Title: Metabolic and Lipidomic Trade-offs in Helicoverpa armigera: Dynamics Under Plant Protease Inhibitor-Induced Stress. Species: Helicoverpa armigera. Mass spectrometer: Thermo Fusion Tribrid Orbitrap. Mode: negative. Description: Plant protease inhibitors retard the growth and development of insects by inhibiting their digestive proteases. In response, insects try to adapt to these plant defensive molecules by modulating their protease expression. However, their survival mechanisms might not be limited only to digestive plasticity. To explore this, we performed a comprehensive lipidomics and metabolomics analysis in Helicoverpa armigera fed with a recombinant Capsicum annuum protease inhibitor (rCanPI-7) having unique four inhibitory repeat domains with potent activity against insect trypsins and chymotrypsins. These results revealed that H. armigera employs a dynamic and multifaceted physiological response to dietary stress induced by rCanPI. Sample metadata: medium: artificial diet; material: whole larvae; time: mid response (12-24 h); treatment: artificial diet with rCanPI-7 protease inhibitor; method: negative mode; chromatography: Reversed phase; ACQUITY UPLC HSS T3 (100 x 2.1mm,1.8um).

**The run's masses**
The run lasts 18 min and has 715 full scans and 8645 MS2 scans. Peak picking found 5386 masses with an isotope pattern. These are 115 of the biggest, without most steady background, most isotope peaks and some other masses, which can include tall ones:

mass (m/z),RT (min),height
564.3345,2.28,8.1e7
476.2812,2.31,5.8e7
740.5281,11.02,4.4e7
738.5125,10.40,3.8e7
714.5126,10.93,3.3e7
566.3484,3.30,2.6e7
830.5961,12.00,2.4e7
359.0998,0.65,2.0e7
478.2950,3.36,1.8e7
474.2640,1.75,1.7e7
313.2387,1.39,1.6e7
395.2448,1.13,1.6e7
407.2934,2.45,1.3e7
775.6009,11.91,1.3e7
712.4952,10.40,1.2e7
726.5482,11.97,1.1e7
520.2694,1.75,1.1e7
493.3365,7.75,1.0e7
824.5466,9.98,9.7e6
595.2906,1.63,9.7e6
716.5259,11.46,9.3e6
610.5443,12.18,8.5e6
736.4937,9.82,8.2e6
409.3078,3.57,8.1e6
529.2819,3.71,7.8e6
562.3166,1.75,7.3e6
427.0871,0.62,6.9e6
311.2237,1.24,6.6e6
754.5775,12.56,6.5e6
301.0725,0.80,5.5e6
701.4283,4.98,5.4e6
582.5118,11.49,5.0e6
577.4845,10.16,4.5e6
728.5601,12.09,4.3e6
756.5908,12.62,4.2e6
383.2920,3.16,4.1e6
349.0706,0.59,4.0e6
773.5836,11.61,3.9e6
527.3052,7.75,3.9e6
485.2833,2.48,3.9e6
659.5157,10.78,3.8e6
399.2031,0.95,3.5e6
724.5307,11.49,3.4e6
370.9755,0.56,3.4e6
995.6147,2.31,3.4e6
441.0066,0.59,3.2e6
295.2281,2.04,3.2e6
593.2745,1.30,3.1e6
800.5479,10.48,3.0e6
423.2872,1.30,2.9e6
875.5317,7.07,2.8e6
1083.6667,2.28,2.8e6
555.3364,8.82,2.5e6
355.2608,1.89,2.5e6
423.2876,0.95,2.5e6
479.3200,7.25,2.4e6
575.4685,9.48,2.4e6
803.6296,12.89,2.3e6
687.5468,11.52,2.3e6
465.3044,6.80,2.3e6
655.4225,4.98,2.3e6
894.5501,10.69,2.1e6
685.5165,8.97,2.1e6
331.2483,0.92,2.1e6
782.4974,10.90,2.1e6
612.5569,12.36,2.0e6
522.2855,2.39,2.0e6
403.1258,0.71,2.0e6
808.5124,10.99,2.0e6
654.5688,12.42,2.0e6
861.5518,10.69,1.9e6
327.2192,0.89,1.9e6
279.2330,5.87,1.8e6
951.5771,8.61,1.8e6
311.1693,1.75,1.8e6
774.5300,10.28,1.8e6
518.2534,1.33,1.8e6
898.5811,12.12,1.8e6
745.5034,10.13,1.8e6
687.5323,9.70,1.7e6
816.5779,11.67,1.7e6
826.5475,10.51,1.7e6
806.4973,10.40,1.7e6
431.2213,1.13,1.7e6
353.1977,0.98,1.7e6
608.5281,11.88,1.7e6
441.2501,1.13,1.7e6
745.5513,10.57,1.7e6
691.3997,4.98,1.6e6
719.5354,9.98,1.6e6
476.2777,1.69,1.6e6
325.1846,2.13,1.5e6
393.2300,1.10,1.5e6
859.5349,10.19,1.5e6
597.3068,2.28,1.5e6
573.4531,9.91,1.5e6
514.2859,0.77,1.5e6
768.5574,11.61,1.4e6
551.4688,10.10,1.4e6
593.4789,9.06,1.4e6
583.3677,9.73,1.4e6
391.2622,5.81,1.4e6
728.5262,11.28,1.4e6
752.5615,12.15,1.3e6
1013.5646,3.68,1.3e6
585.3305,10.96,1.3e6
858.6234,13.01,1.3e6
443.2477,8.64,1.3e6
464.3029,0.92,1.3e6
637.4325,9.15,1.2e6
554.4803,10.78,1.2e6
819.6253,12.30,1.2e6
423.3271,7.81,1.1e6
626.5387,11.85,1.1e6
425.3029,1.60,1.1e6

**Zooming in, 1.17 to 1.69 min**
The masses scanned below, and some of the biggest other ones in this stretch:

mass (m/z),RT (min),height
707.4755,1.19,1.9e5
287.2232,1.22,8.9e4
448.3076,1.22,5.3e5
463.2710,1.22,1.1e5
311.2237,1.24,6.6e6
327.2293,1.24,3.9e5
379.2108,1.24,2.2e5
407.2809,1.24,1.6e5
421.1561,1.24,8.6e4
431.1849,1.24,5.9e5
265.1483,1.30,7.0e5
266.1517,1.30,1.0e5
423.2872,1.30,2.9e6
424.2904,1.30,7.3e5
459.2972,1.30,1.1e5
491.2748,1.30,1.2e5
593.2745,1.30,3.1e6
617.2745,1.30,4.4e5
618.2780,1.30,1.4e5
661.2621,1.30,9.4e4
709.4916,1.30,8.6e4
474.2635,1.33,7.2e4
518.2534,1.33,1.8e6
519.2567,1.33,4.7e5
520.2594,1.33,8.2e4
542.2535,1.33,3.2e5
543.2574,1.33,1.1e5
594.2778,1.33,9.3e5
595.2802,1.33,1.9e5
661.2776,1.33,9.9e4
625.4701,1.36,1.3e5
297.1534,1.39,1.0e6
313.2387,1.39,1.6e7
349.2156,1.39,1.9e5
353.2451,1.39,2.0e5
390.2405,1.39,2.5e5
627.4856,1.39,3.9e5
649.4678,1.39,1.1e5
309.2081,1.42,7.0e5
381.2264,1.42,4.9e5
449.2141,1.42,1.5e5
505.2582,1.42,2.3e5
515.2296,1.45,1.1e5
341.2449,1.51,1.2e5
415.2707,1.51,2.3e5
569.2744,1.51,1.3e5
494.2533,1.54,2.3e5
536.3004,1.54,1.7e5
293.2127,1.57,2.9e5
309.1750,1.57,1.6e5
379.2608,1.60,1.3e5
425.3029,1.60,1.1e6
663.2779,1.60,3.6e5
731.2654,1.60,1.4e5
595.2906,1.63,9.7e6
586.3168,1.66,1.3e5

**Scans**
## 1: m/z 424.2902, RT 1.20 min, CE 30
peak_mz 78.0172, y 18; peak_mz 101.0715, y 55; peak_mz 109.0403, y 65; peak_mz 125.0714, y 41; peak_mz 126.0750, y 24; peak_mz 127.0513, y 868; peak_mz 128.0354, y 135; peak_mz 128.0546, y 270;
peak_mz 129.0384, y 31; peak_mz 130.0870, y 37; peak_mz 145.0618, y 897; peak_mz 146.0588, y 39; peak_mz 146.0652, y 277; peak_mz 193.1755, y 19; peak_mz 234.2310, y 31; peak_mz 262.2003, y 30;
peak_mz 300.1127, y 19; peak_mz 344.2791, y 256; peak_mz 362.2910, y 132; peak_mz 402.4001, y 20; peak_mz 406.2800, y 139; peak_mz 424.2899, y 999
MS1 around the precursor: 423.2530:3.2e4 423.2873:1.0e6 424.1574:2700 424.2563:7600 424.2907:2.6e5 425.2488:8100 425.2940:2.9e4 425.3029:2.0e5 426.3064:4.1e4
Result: Ion C23H39N2O5-, likely [M-H]- of C23H40N2O5; structure open. The selected precursor is its M+1 isotope peak.

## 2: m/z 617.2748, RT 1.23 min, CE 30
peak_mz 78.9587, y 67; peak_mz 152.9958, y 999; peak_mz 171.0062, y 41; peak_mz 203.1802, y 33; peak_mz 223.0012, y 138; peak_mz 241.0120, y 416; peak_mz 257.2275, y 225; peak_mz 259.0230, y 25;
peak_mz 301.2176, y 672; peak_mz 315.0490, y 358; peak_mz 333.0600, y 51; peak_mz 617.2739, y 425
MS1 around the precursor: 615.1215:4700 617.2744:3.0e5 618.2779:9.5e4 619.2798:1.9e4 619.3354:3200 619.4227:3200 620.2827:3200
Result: Level 3: LPI 20:5 | C29H47O12P | [M-H]-.

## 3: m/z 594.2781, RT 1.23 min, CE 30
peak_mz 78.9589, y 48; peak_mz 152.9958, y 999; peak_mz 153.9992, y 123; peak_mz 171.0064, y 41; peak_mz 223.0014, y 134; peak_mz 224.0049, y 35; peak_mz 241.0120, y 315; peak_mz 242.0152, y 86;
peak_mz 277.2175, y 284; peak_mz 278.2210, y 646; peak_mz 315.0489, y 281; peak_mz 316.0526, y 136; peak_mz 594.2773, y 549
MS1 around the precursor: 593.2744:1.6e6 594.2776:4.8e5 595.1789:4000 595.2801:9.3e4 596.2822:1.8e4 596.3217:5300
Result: Ion formula C27H46O12P-; adduct and structure open. Likely class: Glycerophospholipids. The selected precursor is its M+1 isotope peak.

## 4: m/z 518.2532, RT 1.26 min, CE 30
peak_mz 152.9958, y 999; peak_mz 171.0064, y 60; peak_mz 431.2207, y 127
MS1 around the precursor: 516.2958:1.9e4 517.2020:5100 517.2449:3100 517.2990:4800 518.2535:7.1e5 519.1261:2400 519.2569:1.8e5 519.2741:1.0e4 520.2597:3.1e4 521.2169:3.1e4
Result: Lipid LPS 18:3 (C24H42NO9P, [M-H]-); chains and positions are not fixed.

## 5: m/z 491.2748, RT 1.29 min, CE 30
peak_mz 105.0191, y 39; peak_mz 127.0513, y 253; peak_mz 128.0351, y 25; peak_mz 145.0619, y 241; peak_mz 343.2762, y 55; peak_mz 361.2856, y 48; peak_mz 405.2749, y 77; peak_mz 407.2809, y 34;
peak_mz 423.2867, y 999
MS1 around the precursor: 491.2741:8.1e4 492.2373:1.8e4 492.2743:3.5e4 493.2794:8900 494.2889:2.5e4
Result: Ion C24H40N2NaO7-, likely [M-H+HCOONa]- of C23H40N2O5; structure open. Likely class: Carboxylic acids and derivatives. Another ion of the same compound would help confirm this.

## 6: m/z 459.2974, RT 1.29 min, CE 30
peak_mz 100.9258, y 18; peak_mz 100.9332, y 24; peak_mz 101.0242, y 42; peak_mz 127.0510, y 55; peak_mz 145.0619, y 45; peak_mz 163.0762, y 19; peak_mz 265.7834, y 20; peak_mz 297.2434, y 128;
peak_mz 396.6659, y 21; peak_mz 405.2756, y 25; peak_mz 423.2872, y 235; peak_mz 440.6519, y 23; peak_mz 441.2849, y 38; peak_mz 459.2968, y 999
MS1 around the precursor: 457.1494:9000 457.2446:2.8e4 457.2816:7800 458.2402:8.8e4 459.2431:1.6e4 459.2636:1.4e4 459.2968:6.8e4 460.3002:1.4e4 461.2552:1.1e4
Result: Ion C24H43O8-, likely [M-H]- of C24H44O8; structure open.

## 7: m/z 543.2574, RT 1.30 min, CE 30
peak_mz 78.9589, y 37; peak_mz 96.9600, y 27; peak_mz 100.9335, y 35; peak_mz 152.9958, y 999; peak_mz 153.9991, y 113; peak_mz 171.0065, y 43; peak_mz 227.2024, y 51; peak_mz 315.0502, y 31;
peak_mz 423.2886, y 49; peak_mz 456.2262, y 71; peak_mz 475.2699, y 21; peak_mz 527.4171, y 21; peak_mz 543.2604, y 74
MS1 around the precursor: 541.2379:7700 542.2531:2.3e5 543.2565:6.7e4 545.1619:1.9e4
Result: Likely the lipid LPS 20:5 (C26H42NO9P, [M-H]-). The selected precursor is its M+1 isotope peak.

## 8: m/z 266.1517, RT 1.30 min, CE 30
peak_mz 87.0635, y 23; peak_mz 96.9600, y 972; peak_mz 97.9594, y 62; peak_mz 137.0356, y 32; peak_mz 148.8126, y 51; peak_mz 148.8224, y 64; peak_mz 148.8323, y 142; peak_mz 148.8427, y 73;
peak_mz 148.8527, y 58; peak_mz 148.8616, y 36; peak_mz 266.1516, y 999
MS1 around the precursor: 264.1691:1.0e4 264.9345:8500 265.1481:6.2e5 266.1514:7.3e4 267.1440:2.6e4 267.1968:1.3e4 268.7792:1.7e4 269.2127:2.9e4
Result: Ion C12H25O4S-, likely [M-H]- of C12H26O4S; structure open. Likely class: Organic sulfuric acids and derivatives. The selected precursor is its M+1 isotope peak.

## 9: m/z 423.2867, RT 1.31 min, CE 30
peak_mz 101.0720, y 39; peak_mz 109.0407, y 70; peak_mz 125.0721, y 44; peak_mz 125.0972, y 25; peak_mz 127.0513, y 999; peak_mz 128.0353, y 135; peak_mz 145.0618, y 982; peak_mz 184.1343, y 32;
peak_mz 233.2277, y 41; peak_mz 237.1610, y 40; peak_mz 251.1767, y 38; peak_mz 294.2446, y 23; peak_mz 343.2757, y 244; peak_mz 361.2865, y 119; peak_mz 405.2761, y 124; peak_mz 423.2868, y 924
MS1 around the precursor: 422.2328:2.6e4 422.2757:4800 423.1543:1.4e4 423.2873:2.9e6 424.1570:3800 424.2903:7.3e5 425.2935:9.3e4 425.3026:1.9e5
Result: Comes out with scan 5, and together they fit one molecule, C23H40N2O5, as [M-H+HCOONa]- there and [M-H]- here. That would make the ion C23H39N2O5-.

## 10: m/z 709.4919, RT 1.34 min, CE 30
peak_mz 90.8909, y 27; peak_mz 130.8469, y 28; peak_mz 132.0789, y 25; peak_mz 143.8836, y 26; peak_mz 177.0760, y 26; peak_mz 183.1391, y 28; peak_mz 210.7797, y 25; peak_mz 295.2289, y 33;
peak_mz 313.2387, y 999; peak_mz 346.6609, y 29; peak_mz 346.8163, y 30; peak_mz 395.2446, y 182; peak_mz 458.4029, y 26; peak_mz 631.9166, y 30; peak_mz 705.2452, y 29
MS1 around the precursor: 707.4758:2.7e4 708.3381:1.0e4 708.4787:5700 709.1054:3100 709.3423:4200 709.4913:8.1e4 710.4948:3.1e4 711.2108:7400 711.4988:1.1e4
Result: Best ion formula, uncertain: C40H69O10-.

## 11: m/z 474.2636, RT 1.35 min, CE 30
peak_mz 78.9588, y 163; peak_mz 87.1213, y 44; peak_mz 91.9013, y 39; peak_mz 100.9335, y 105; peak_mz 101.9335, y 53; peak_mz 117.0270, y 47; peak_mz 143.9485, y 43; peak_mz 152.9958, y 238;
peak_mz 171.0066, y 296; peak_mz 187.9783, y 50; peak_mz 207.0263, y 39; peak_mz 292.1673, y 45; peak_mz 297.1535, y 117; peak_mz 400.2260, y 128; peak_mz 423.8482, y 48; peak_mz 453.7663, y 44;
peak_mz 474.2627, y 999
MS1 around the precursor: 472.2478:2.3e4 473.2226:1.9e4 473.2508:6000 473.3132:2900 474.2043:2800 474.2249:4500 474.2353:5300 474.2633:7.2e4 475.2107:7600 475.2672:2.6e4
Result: Best ion formula, uncertain: C23H41NO7P-. Likely class: Glycerophospholipids.

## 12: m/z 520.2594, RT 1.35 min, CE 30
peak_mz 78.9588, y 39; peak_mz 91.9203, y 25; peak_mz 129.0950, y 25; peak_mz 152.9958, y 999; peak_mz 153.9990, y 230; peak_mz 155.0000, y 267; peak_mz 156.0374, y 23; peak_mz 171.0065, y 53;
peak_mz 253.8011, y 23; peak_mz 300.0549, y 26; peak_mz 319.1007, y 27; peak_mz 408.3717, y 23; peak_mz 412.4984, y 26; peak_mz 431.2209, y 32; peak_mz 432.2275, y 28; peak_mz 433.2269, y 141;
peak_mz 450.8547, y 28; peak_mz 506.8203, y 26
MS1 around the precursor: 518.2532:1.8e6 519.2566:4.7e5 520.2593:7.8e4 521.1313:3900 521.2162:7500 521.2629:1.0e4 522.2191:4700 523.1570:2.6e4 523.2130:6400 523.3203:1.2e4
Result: Likely the lipid LPS 18:3 (C24H42NO9P, [M-H]-). The selected precursor is its M+2 isotope peak.

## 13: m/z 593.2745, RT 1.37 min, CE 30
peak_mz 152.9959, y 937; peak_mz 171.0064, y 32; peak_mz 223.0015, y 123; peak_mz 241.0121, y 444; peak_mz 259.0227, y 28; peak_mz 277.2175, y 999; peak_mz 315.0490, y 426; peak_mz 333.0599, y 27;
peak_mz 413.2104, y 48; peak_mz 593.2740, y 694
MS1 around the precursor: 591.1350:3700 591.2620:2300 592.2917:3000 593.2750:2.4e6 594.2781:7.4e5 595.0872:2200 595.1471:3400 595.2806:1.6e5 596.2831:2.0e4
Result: Level 3: LPI 18:3 | C27H47O12P | [M-H]-.

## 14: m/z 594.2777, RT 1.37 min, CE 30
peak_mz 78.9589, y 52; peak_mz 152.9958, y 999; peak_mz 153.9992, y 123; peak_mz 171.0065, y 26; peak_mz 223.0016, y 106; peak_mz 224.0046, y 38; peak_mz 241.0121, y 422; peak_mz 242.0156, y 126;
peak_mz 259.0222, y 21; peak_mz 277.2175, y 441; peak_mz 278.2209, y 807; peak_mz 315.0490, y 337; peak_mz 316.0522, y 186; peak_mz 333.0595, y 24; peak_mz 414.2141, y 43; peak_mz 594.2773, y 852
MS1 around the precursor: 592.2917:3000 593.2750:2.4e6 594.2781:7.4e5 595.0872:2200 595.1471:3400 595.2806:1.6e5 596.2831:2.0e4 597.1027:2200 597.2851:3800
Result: Ion formula C27H46O12P-; adduct and structure open. Likely class: Glycerophospholipids. The selected precursor is its M+1 isotope peak.

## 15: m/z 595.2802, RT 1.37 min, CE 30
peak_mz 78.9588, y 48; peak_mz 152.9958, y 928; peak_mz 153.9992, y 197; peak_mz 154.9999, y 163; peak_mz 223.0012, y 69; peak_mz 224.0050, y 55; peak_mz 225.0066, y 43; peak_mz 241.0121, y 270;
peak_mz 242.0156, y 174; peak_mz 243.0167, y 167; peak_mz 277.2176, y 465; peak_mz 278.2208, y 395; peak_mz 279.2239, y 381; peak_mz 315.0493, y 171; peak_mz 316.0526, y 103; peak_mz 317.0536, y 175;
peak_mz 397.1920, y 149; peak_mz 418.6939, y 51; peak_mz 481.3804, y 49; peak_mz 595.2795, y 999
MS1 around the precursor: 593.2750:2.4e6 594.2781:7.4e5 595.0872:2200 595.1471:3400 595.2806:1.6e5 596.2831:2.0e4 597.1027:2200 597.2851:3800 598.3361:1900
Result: Likely the lipid LPI 18:3 (C27H47O12P, [M-H]-). The selected precursor is its M+2 isotope peak.

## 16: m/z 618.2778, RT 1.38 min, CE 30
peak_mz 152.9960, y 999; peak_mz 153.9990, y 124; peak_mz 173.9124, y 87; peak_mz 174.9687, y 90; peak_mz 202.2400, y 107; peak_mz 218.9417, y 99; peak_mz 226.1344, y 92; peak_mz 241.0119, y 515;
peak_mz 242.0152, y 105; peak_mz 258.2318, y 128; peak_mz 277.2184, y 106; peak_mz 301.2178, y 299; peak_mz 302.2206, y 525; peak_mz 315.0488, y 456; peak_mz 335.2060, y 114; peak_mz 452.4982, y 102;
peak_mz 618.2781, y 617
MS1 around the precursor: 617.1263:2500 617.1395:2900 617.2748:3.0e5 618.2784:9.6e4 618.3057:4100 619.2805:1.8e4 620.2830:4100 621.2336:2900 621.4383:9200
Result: Ion formula C29H46O12P-; adduct and structure open. Likely class: Glycerophospholipids. The selected precursor is its M+1 isotope peak.

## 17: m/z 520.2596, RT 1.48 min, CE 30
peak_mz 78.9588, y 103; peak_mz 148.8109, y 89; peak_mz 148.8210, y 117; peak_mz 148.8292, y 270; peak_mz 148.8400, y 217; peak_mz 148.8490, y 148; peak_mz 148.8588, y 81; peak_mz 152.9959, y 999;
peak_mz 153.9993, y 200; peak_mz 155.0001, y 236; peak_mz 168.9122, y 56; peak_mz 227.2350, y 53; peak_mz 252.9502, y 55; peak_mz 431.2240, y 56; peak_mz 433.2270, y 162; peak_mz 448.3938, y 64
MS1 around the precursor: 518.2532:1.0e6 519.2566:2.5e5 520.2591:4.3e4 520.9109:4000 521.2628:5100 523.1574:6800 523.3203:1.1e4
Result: Ion formula C24H41NO9P-; adduct and structure open. The selected precursor is its M+2 isotope peak.

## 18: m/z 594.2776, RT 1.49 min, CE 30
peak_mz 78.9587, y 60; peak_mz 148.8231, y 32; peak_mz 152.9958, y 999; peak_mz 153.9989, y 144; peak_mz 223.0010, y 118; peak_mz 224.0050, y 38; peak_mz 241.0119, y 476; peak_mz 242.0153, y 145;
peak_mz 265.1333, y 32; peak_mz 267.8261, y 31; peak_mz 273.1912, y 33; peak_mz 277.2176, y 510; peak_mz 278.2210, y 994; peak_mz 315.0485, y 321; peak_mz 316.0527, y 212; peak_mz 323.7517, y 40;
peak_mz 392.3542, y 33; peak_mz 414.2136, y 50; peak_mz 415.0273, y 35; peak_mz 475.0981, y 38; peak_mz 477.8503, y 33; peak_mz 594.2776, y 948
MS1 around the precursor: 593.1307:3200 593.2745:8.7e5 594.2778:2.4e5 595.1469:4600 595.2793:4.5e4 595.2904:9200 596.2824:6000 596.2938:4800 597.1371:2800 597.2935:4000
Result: Ion formula C27H46O12P-; adduct and structure open. Likely class: Glycerophospholipids. The selected precursor is its M+1 isotope peak.

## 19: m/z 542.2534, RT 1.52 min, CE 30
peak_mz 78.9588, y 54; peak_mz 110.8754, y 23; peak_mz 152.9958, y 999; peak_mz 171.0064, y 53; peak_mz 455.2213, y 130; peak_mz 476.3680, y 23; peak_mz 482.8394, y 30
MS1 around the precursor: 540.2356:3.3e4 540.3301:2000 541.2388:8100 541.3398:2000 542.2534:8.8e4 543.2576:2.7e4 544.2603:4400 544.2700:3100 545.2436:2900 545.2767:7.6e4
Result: Tentatively the lipid LPS 20:5 (C26H42NO9P, [M-H]-).

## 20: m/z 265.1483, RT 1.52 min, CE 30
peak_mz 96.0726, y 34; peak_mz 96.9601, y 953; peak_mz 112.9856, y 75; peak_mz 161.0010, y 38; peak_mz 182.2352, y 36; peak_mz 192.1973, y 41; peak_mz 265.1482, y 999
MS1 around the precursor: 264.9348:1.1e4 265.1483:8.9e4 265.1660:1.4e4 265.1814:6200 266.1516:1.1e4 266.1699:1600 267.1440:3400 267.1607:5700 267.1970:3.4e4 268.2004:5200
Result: Tentatively Dodecyl sulfate, CCCCCCCCCCCCOS(=O)(=O)O or a related isomer (C12H26O4S, [M-H]-). Likely class: Organic sulfuric acids and derivatives.

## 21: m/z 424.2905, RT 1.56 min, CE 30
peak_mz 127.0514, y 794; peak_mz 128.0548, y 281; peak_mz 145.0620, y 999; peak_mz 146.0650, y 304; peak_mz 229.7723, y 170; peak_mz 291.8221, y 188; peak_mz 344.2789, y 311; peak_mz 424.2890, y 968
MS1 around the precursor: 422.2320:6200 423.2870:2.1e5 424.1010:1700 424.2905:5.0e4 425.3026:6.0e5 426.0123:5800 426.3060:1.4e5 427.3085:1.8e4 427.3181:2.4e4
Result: Ion C23H39N2O5-, likely [M-H]- of C23H40N2O5; structure open. Likely class: Carboxylic acids and derivatives. The selected precursor is its M+1 isotope peak.

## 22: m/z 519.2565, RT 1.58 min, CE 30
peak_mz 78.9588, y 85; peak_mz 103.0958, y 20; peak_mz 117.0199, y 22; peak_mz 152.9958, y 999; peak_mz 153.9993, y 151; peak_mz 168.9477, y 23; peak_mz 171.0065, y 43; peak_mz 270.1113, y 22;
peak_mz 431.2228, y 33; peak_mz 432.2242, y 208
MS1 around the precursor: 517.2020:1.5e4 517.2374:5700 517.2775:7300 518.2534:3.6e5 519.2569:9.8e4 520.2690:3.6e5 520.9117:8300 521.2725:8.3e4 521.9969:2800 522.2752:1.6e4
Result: Likely the lipid LPS 18:3 (C24H42NO9P, [M-H]-). The selected precursor is its M+1 isotope peak.

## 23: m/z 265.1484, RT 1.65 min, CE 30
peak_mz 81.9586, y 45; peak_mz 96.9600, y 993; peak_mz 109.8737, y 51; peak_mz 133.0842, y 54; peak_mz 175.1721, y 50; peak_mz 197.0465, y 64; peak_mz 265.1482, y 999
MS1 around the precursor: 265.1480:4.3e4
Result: Tentatively Dodecyl sulfate, CCCCCCCCCCCCOS(=O)(=O)O or a related isomer (C12H26O4S, [M-H]-).

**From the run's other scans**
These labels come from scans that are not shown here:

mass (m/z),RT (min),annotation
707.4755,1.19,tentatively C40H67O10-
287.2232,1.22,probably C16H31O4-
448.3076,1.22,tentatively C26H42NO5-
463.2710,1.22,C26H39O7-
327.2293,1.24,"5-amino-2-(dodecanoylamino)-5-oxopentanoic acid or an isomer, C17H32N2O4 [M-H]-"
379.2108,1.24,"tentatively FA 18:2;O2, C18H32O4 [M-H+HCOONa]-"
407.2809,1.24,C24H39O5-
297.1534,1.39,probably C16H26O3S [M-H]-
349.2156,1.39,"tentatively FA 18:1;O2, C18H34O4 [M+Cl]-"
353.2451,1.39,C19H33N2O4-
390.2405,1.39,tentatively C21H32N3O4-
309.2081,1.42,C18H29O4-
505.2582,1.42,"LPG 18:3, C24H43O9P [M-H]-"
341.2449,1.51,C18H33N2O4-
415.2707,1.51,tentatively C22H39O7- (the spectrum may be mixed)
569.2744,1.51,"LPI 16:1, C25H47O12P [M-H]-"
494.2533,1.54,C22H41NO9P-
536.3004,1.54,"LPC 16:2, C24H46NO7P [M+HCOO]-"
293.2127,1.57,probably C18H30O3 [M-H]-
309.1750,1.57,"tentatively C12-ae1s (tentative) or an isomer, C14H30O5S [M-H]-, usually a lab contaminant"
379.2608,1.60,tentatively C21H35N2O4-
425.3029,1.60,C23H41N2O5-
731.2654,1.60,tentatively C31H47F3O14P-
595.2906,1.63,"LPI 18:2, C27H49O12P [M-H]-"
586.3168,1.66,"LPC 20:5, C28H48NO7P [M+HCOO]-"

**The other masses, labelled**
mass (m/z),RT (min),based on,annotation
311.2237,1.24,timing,probably [M-H]- of the molecule that gives 379.2108 (tentatively FA 18:2;O2)
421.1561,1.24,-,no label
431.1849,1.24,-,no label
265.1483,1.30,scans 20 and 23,"tentatively Dodecyl sulfate or an isomer, C12H26O4S [M-H]-, usually a lab contaminant"
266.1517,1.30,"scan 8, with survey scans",probably an isotope peak of 265.1483
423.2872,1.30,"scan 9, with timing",probably [M-H]- of the molecule that gives 491.2748 (C23H40N2O5)
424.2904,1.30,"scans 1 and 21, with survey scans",probably an isotope peak of 423.2872
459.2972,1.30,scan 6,probably C24H44O8 [M-H]-
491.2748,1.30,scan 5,probably C23H40N2O5 [M-H+HCOONa]-
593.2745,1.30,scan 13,"LPI 18:3, C27H47O12P [M-H]-"
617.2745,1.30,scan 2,"LPI 20:5, C29H47O12P [M-H]-"
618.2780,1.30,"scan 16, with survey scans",probably an isotope peak of 617.2745
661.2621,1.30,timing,probably [M-H+HCOONa]- of the molecule that gives 593.2745 (LPI 18:3)
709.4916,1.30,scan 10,tentatively C40H69O10-
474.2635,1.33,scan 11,tentatively C23H41NO7P-
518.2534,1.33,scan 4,"LPS 18:3, C24H42NO9P [M-H]-"
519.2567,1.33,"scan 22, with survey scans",probably an isotope peak of 518.2534
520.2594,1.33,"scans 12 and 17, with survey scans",probably an isotope peak of 518.2534
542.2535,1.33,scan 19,"tentatively LPS 20:5, C26H42NO9P [M-H]-"
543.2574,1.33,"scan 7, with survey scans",probably an isotope peak of 542.2535
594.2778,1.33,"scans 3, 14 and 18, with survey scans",probably an isotope peak of 593.2745
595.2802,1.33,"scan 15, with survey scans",probably an isotope peak of 593.2745
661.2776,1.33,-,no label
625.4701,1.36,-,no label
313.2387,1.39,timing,probably [M-H]- of the molecule that gives 349.2156 (tentatively FA 18:1;O2)
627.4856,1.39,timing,probably [2M-H]- of the molecule that gives 349.2156 (tentatively FA 18:1;O2)
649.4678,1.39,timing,probably [2M+Na-2H]- of the molecule that gives 349.2156 (tentatively FA 18:1;O2)
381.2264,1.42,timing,probably [M-H+HCOONa]- of the molecule that gives 349.2156 (tentatively FA 18:1;O2)
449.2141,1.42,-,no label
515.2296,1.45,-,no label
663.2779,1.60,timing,probably [M-H+HCOONa]- of the molecule that gives 595.2906 (LPI 18:2)

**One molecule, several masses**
- At 1.24 min, 2 masses probably come from one molecule, tentatively FA 18:2;O2 (C18H32O4): 379.2108 [M-H+HCOONa]- and 311.2237 [M-H]-.
- At 1.30 min, 2 masses probably come from one molecule, LPI 18:3 (C27H47O12P): 593.2745 [M-H]- and 661.2621 [M-H+HCOONa]-.
- At 1.30 min, 2 masses probably come from one molecule, C23H40N2O5: 491.2748 [M-H+HCOONa]- and 423.2872 [M-H]-.
- At 1.39 min, 5 masses probably come from one molecule, tentatively FA 18:1;O2 (C18H34O4): 349.2156 [M+Cl]-, 313.2387 [M-H]-, 381.2264 [M-H+HCOONa]-, 627.4856 [2M-H]- and 649.4678 [2M+Na-2H]-.
- At 1.63 min, 2 masses probably come from one molecule, LPI 18:2 (C27H49O12P): 595.2906 [M-H]- and 663.2779 [M-H+HCOONa]-.